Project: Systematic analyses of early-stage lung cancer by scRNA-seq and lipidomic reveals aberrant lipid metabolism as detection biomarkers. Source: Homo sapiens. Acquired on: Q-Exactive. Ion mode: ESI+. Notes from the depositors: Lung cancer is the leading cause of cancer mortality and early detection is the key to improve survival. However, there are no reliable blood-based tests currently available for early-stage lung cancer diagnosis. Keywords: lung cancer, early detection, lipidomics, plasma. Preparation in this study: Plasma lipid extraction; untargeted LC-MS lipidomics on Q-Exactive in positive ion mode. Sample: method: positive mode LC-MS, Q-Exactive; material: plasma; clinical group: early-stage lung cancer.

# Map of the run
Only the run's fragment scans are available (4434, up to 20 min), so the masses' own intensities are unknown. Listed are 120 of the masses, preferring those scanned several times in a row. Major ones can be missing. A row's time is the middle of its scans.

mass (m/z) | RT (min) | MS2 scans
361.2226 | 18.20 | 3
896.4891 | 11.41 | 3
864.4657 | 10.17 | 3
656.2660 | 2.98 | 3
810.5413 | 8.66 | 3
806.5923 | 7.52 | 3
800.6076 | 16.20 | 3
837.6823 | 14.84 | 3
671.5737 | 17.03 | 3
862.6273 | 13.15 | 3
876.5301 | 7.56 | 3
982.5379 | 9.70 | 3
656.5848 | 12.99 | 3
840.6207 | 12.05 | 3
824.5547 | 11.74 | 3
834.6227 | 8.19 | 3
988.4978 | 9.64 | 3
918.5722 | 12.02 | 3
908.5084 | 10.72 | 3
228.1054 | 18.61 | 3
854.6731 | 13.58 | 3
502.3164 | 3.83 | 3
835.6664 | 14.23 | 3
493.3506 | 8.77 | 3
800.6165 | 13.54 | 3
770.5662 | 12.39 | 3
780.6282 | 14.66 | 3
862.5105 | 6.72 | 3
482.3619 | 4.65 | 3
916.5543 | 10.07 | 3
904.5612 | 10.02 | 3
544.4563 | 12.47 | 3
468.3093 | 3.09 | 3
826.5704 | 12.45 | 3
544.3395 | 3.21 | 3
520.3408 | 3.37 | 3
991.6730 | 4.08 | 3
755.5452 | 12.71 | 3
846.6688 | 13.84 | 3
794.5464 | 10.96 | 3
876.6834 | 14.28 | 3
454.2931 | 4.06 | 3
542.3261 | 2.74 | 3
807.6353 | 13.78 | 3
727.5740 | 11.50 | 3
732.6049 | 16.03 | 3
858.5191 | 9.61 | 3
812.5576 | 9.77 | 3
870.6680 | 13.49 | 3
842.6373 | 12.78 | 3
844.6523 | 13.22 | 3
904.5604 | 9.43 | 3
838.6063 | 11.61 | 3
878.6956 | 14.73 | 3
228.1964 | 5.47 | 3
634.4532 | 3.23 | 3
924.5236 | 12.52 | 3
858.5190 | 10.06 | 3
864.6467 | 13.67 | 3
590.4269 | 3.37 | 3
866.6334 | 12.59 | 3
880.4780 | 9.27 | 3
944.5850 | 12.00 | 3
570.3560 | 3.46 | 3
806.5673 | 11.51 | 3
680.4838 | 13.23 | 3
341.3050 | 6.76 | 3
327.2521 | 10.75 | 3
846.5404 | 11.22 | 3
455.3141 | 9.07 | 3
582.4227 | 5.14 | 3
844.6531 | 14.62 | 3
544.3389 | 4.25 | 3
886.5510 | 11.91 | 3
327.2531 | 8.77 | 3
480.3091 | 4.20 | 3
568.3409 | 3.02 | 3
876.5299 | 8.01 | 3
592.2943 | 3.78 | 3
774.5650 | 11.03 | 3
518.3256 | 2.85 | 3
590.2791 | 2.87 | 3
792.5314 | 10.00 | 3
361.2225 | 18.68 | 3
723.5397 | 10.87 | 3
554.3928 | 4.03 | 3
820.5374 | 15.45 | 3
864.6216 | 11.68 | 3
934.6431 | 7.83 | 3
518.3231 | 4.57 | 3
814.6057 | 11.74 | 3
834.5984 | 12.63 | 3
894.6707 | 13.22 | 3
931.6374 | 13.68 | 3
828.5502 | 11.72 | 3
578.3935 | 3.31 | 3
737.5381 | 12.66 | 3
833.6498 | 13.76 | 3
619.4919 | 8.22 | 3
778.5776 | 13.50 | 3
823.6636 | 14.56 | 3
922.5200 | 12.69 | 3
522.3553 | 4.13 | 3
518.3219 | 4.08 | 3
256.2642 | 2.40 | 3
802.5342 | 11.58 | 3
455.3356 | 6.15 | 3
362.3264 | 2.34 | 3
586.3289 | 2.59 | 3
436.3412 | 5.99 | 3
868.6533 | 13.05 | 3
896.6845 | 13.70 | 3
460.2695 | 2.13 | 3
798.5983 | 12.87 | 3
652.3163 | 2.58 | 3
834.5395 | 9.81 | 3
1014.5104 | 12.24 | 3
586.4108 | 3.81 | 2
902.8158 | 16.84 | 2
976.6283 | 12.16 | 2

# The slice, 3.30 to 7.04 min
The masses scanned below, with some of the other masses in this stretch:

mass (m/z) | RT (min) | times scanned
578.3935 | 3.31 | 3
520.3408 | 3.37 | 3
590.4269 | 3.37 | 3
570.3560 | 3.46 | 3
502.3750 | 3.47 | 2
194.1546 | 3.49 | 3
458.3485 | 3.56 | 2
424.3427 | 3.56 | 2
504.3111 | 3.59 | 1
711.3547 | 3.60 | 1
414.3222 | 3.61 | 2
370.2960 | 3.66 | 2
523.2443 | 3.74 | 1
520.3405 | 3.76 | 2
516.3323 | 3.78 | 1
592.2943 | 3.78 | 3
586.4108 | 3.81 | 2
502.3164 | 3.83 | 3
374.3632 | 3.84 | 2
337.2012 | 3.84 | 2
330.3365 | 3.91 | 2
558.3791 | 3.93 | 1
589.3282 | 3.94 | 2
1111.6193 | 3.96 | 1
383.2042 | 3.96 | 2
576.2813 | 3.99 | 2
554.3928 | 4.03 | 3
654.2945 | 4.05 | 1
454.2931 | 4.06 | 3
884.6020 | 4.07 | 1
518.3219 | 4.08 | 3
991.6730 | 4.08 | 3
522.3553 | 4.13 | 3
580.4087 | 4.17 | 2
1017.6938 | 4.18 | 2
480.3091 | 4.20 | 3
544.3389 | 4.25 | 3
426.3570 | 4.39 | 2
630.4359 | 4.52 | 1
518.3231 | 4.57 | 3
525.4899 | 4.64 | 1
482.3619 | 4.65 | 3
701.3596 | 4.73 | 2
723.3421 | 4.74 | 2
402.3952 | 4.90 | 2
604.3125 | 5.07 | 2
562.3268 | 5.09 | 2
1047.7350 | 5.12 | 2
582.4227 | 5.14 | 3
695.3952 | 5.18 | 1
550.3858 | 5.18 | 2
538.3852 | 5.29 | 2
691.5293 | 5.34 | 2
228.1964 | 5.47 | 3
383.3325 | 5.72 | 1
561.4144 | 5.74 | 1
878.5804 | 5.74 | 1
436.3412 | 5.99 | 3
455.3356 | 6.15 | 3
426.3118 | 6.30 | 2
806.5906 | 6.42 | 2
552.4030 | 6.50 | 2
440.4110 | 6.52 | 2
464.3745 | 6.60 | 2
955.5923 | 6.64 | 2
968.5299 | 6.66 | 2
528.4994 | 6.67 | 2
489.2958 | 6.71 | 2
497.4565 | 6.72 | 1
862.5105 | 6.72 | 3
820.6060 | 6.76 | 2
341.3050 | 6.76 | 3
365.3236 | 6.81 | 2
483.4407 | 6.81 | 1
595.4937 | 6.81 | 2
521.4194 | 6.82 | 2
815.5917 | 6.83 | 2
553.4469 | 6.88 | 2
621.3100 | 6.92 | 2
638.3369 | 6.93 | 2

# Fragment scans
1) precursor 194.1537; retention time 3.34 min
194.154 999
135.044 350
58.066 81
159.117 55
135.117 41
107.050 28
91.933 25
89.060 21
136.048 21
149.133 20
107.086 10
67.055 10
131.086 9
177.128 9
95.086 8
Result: Likely formula C12H19NO ([M+H]+, ion C12H20NO+).

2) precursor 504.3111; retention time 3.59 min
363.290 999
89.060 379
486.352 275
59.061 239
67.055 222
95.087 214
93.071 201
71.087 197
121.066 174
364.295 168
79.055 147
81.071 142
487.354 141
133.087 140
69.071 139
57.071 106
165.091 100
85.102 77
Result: lysophosphatidylethanolamine; LPE 20:3; C25H46NO7P; [M+H]+.
Peaks: 57.071 C4H9+; 67.055 C5H7+; 69.071 C5H9+; 71.087 C5H11+; 79.055 C6H7+; 81.071 C6H9+; 85.102 C6H13+; 93.071 C7H9+; 95.087 C7H11+; 121.066 C8H9O+; 165.091 C10H13O2+; 363.290 C23H39O3+

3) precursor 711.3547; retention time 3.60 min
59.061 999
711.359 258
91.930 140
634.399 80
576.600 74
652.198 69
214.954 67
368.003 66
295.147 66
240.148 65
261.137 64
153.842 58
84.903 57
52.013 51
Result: Best ion formula, uncertain: C35H57N2O9P2+. This ion alone may not settle the call.
Peaks: 59.061 C2H7N2+; 711.359 C35H57N2O9P2+ precursor

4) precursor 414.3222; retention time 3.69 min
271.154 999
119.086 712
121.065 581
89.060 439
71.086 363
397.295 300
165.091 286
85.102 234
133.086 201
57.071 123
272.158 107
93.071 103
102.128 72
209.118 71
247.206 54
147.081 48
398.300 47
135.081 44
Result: The ion is C23H44NO5+.
Peaks: 57.071 C4H9+; 71.086 C5H11+; 85.102 C6H13+; 93.071 C7H9+; 119.086 C9H11+; 121.065 C8H9O+; 135.081 C9H11O+; 147.081 C10H11O+; 165.091 C10H13O2+; 209.118 C12H17O3+; 271.154 C14H23O5+; 397.295 C23H41O5+ (NH3 lost)

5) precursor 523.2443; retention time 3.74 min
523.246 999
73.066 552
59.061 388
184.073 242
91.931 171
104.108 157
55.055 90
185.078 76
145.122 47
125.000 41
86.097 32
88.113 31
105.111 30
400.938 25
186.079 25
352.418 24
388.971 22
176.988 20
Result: Small ions: 104.108 C5H14NO+, 88.113 C5H14N+, 86.097 C5H12N+, 59.061 C2H7N2+, 55.055 C4H7+.

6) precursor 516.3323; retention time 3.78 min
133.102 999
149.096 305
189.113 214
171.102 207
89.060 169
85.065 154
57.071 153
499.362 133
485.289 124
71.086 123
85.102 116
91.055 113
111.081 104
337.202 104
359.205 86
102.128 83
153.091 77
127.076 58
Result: Best ion formula, uncertain: C30H46NO6+.
Peaks: 57.071 C4H9+; 71.086 C5H11+; 85.065 C5H9O+; 85.102 C6H13+; 91.055 C7H7+; 111.081 C7H11O+; 127.076 C7H11O2+; 133.102 C10H13+; 149.096 C10H13O+; 153.091 C9H13O2+; 171.102 C9H15O3+; 189.113 C9H17O4+; 337.202 C19H29O5+; 485.289 C29H41O6+ (CH5N lost)
Structure candidates for C30H42O6 [M+NH4]+, most likely first: CCCCc1ccc(C2OC(CCC)C3OC(c4ccc(CCC)cc4)OC(C(O)CO)C3O2)cc1 (in silico) (0.07); CCCCc1ccc(C2OC(C(O)CO)C3OC(c4ccc(CCC)cc4)OC(CCC)C3O2)cc1 (in silico) (0.04); something else (0.89)

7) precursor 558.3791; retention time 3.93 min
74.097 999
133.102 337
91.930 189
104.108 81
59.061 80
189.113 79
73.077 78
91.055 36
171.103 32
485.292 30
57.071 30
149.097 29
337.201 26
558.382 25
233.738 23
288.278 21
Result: Small ions: 133.102 C10H13+, 104.108 C5H14NO+, 74.097 C4H12N+, 73.077 C3H9N2+, 59.061 C2H7N2+.

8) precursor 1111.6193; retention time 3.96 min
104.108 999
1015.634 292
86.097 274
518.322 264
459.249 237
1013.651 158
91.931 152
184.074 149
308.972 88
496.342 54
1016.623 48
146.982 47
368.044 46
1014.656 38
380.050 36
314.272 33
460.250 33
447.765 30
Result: Precursor loses H3PO4 to 1013.651. Small ions: 104.108 C5H14NO+, 86.097 C5H12N+.

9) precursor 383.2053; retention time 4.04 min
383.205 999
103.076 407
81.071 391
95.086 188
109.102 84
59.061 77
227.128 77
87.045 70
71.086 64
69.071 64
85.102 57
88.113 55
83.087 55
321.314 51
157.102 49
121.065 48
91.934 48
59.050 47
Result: [M+Na]+ of C18H32O7, probably Tributyl citrate, CCCCOC(=O)CC(O)(CC(=O)OCCCC)C(=O)OCCCC. This scan alone may not settle the call.
Peaks: 59.050 C3H7O+; 69.071 C5H9+; 71.086 C5H11+; 81.071 C6H9+; 83.087 C6H11+; 85.102 C6H13+; 87.045 C4H7O2+; 95.086 C7H11+; 103.076 C5H11O2+ (*C(=O)OCCCC); 109.102 C8H13+; 121.065 C8H9O+; 157.102 C12H13+; 383.205 C18H32NaO7+ precursor
Structure candidates for C18H32O7 [M+Na]+, most likely first: Tributyl citrate, CCCCOC(=O)CC(O)(CC(=O)OCCCC)C(=O)OCCCC (0.74); something else (0.26)

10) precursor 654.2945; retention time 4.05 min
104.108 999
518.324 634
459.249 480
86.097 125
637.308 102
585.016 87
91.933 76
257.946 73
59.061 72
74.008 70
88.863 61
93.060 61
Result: Small ions: 104.108 C5H14NO+, 86.097 C5H12N+, 59.061 C2H7N2+.

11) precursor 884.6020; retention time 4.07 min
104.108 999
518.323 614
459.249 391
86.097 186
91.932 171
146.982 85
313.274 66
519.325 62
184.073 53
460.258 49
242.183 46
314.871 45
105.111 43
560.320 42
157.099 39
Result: Small ions: 104.108 C5H14NO+, 86.097 C5H12N+.

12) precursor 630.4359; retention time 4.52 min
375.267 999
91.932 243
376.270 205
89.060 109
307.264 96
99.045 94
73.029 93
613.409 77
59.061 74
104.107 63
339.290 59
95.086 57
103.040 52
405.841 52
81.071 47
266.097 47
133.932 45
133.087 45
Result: Formula candidates: C37H60NO7+ 0.59; C35H61NNaO7+ 0.12; C32H60N3O9+ 0.09. Under C37H60NO7+: peaks explained: 613.409 C37H57O7+, 339.290 C21H39O3+, 307.264 C20H35O2+, 266.097 C20H12N+, 103.040 C4H7O3+, 99.045 C5H7O2+, 95.086 C7H11+, 81.071 C6H9+, 73.029 C3H5O2+.

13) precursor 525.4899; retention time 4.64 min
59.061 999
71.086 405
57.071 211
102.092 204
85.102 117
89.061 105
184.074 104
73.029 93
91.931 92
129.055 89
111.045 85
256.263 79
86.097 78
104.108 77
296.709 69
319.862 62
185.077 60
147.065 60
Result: Small ions: 104.108 C5H14NO+, 89.061 C4H9O2+, 86.097 C5H12N+, 85.102 C6H13+, 73.029 C3H5O2+, 71.086 C5H11+, 59.061 C2H7N2+, 57.071 C4H9+.

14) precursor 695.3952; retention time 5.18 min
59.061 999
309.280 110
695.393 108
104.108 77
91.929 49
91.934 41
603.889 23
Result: Small ions: 104.108 C5H14NO+, 59.061 C2H7N2+.

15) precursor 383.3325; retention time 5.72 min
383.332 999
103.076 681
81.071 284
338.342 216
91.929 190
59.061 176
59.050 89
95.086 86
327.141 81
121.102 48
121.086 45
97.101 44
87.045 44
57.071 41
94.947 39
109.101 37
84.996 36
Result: Best ion formula, uncertain: C27H43O+. This spectrum alone may not be enough to confirm it.

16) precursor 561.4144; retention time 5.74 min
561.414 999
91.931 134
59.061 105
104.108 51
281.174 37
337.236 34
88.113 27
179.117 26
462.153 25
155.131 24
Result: Small ions: 104.108 C5H14NO+, 88.113 C5H14N+, 59.061 C2H7N2+.

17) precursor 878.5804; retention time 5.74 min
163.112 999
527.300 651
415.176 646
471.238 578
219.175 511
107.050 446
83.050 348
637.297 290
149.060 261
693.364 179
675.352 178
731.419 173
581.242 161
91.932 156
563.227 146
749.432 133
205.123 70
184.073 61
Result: Likely formula C52H76O10 ([M+NH4]+, ion C52H80NO10+). Likely class: Benzene and substituted derivatives.
Peaks: 83.050 C5H7O+; 107.050 C7H7O+; 149.060 C9H9O2+; 163.112 C11H15O+; 205.123 C13H17O2+; 219.175 C15H23O+; 415.176 C23H27O7+; 527.300 C31H43O7+; 581.242 C32H37O10+; 693.364 C40H53O10+; 749.432 C44H61O10+

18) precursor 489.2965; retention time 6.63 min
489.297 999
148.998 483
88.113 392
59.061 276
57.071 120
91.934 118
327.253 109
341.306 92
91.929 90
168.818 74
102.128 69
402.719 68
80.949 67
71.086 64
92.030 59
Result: Likely formula C23H47O7P ([M+Na]+, ion C23H47NaO7P+).

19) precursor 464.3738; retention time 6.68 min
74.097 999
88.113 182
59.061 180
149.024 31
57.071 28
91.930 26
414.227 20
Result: Best ion formula, uncertain: C28H50NO4+. This scan alone may not settle the call.
Peaks: 74.097 C4H12N+; 88.113 C5H14N+

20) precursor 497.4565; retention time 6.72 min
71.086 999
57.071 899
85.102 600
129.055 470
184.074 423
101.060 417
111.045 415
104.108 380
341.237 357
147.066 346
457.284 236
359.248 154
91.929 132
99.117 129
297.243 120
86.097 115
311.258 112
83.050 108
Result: Small ions: 104.108 C5H14NO+, 99.117 C7H15+, 86.097 C5H12N+, 85.102 C6H13+, 71.086 C5H11+, 57.071 C4H9+.

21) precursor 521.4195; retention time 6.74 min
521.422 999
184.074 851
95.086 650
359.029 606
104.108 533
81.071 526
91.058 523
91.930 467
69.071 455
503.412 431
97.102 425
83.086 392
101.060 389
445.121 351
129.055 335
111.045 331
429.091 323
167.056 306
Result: Precursor loses H2O to 503.412. Small ions: 104.108 C5H14NO+, 97.102 C7H13+, 95.086 C7H11+, 83.086 C6H11+, 81.071 C6H9+, 69.071 C5H9+.

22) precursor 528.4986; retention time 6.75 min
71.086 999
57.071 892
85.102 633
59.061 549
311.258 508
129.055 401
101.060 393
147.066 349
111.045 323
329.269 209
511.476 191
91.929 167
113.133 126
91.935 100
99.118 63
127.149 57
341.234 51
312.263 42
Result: Likely formula C32H62O4 ([M+NH4]+, ion C32H66NO4+). Likely class: Fatty Acyls.
Peaks: 57.071 C4H9+; 71.086 C5H11+; 85.102 C6H13+; 99.118 C7H15+; 101.060 C5H9O2+; 111.045 C6H7O2+; 113.133 C8H17+; 127.149 C9H19+; 129.055 C6H9O3+; 147.066 C6H11O4+; 329.269 C19H37O4+; 511.476 C32H63O4+ (NH3 lost)
Structure candidates for C32H62O4 [M+NH4]+, most likely first: bis(11-methyldodecyl) hexanedioate, CC(C)CCCCCCCCCCOC(=O)CCCCC(=O)OCCCCCCCCCCC(C)C (0.16); ditridecyl hexanedioate, CCCCCCCCCCCCCOC(=O)CCCCC(=O)OCCCCCCCCCCCCC (0.12); something else (0.72)

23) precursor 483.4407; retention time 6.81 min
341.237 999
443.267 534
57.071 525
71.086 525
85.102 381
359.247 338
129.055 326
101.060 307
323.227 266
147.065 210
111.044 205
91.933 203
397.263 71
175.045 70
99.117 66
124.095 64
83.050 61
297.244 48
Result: Likely formula C30H58O4 ([M+H]+, ion C30H59O4+). Likely class: Fatty Acyls.
Peaks: 57.071 C4H9+; 71.086 C5H11+; 83.050 C5H7O+; 85.102 C6H13+; 99.117 C7H15+; 101.060 C5H9O2+; 111.044 C6H7O2+; 129.055 C6H9O3+; 147.065 C6H11O4+; 297.244 C18H33O3+
Structure candidates for C30H58O4 [M+H]+, most likely first: bis(10-methylundecyl) hexanedioate, CC(C)CCCCCCCCCOC(=O)CCCCC(=O)OCCCCCCCCCC(C)C (0.17); didodecyl hexanedioate, CCCCCCCCCCCCOC(=O)CCCCC(=O)OCCCCCCCCCCCC (0.15); bis(2-ethyldecyl) hexanedioate, CCCCCCCCC(CC)COC(=O)CCCCC(=O)OCC(CC)CCCCCCCC (0.05); bis(2-butyloctyl) hexanedioate, CCCCCCC(CCCC)COC(=O)CCCCC(=O)OCC(CCCC)CCCCCC (0.04); something else (0.59)

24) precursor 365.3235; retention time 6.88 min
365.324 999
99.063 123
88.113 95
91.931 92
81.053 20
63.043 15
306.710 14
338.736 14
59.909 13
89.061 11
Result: Small ions: 89.061 C4H9O2+, 88.113 C5H14N+.

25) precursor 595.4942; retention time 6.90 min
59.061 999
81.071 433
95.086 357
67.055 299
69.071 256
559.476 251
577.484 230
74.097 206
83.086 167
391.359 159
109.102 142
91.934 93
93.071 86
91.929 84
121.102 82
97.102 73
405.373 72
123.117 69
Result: Best ion formula, uncertain: C36H67O6+.
Peaks: 67.055 C5H7+; 69.071 C5H9+; 81.071 C6H9+; 83.086 C6H11+; 93.071 C7H9+; 95.086 C7H11+; 97.102 C7H13+; 109.102 C8H13+; 121.102 C9H13+; 123.117 C9H15+; 391.359 C26H47O2+; 405.373 C27H49O2+; 559.476 C36H63O4+ (2 H2O lost); 577.484 C36H65O5+ (H2O lost)

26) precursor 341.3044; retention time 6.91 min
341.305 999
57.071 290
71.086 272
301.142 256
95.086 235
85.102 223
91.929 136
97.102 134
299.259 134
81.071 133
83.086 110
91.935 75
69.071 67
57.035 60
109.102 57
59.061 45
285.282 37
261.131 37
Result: Best ion formula, uncertain: C21H41O3+. Possibly formed in the source.
Peaks: 57.035 C3H5O+; 57.071 C4H9+; 69.071 C5H9+; 71.086 C5H11+; 81.071 C6H9+; 83.086 C6H11+; 85.102 C6H13+; 95.086 C7H11+; 97.102 C7H13+; 109.102 C8H13+; 285.282 C18H37O2+ (C3H4O lost); 299.259 C18H35O3+ (C3H6 lost); 341.305 C21H41O3+ precursor

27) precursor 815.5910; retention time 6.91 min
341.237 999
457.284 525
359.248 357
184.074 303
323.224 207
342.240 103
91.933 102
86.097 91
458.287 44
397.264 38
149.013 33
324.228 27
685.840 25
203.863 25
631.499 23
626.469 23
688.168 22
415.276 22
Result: Best ion formula, uncertain: C44H84N2O9P+. This ion alone may not settle the call.
Peaks: 86.097 C5H12N+; 184.074 C5H15NO4P+

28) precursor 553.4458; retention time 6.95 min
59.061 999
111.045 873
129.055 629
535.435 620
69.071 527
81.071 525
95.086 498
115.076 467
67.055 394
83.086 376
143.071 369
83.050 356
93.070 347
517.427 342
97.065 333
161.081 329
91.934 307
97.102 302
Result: Precursor loses H2O to 535.435, 2 H2O to 517.427. Small ions: 97.102 C7H13+, 95.086 C7H11+, 93.070 C7H9+, 83.086 C6H11+, 81.071 C6H9+, 69.071 C5H9+, 67.055 C5H7+, 59.061 C2H7N2+.

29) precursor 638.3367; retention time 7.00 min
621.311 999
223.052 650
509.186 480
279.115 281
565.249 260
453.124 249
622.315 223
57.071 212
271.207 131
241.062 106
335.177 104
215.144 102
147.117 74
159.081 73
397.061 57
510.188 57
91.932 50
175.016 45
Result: [M+NH4]+ of C33H50O7P2; best candidate, uncertain: CC(C)(C)c1ccc(OP2OCC3(CO2)COP(=O)(Oc2ccc(C(C)(C)C)cc2C(C)(C)C)OC3)c(C(C)(C)C)c1.
Peaks: 57.071 C4H9+; 147.117 C11H15+; 159.081 C11H11O+; 175.016 C6H8O4P+; 215.144 C15H19O+; 241.062 C11H14O4P+; 271.207 C19H27O+; 397.061 C17H19O7P2+; 453.124 C21H27O7P2+; 509.186 C25H35O7P2+; 565.249 C29H43O7P2+ (C4H11N lost); 621.311 C33H51O7P2+ (NH3 lost)
Structure candidates for C33H50O7P2 [M+NH4]+, most likely first: CC(C)(C)c1ccc(OP2OCC3(CO2)COP(=O)(Oc2ccc(C(C)(C)C)cc2C(C)(C)C)OC3)c(C(C)(C)C)c1 (0.55); something else (0.45)

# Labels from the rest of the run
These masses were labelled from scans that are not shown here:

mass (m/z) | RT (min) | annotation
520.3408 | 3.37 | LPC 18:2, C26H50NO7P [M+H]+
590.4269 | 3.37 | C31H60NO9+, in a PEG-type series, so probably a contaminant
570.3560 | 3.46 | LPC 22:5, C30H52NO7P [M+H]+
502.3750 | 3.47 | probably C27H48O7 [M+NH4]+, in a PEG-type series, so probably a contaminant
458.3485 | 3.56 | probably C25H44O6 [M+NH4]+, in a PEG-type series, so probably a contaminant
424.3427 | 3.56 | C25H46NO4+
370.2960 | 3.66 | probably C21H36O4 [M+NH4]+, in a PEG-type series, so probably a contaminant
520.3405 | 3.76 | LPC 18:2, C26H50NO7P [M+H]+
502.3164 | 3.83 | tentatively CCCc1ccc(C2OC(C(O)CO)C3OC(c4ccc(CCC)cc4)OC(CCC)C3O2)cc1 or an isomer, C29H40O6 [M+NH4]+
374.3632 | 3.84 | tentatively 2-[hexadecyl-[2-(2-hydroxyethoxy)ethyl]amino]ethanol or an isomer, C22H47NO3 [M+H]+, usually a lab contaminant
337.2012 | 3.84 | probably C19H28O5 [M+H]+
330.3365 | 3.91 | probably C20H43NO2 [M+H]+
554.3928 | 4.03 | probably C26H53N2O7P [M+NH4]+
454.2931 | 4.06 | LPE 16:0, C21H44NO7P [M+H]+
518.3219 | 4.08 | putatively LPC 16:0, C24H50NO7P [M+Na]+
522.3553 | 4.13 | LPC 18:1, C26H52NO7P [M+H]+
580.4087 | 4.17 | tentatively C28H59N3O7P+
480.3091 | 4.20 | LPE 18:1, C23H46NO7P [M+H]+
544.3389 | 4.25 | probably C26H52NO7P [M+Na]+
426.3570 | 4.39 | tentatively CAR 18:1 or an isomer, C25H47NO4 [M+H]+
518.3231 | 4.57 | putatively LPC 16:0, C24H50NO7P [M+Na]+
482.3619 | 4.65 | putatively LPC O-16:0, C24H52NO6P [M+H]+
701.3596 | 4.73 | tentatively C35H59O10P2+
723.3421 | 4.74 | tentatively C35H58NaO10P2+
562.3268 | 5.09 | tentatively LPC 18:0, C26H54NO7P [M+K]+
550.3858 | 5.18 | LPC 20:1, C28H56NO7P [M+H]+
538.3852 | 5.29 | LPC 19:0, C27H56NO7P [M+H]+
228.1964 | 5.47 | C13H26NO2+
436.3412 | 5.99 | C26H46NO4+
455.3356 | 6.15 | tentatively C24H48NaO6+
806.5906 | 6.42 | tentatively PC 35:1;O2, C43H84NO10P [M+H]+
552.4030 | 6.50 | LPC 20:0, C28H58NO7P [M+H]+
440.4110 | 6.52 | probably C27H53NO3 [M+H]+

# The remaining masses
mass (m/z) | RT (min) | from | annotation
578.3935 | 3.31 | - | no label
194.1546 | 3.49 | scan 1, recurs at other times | probably C12H19NO [M+H]+ (perhaps background, or a peak's tail)
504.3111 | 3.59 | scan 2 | LPE 20:3, C25H46NO7P [M+H]+
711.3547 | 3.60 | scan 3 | tentatively C35H57N2O9P2+
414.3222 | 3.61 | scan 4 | C23H44NO5+, in a PEG-type series, so probably a contaminant
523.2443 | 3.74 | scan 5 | no label
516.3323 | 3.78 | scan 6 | tentatively C30H46NO6+
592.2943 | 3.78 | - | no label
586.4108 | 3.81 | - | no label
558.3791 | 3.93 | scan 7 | no label
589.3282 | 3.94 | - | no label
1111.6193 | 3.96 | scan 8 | no label
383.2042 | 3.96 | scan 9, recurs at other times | likely Tributyl citrate, C18H32O7 [M+Na]+, usually a lab contaminant (perhaps background, or a peak's tail)
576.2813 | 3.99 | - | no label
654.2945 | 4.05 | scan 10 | no label
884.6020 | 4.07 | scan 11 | no label
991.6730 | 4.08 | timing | probably [2M+H]+ of the molecule that gives 518.3219 (putatively LPC 16:0)
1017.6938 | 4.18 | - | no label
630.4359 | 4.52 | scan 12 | no label
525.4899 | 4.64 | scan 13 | no label
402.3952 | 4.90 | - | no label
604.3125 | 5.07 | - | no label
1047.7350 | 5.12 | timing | probably [2M+H]+ of the molecule that gives 562.3268 (tentatively LPC 18:0)
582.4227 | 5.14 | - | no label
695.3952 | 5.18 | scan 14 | no label
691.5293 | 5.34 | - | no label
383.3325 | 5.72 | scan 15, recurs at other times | tentatively C27H43O+ (perhaps background, or a peak's tail)
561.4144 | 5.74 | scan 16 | no label
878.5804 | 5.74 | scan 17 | probably C52H76O10 [M+NH4]+
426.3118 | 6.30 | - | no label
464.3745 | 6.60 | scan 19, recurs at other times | tentatively C28H50NO4+ (perhaps background, or a peak's tail)
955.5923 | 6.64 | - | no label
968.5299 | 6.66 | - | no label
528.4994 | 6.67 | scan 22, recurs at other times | probably C32H62O4 [M+NH4]+ (perhaps background, or a peak's tail)
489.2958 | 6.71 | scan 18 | probably C23H47O7P [M+Na]+
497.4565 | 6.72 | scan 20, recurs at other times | no label (perhaps background, or a peak's tail)
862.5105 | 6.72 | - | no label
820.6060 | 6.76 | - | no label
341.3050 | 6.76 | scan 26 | tentatively C21H41O3+
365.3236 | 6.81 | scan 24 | no label
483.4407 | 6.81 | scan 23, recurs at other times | probably C30H58O4 [M+H]+ (perhaps background, or a peak's tail)
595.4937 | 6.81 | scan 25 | tentatively C36H67O6+
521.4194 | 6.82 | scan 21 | no label
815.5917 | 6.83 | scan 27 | tentatively C44H84N2O9P+
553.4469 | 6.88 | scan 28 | no label
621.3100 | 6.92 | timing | probably [M+H]+ of the molecule that gives 638.3369 (C33H50O7P2), usually a lab contaminant
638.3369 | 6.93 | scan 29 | tentatively CC(C)(C)c1ccc(OP2OCC3(CO2)COP(=O)(Oc2ccc(C(C)(C)C)cc2C(C)(C)C)OC3)c(C(C)(C)C)c1, C33H50O7P2 [M+NH4]+, usually a lab contaminant

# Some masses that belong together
- At 4.08 min, 2 masses probably come from one molecule, putatively LPC 16:0 (C24H50NO7P): 518.3219 [M+Na]+ and 991.6730 [2M+H]+.
- At 5.09 min, 2 masses probably come from one molecule, tentatively LPC 18:0 (C26H54NO7P): 562.3268 [M+K]+ and 1047.7350 [2M+H]+.
- At 6.93 min, 2 masses probably come from one molecule, tentatively CC(C)(C)c1ccc(OP2OCC3(CO2)COP(=O)(Oc2ccc(C(C)(C)C)cc2C(C)(C)C)OC3)c(C(C)(C)C)c1 (C33H50O7P2), usually a lab contaminant: 638.3369 [M+NH4]+ and 621.3100 [M+H]+.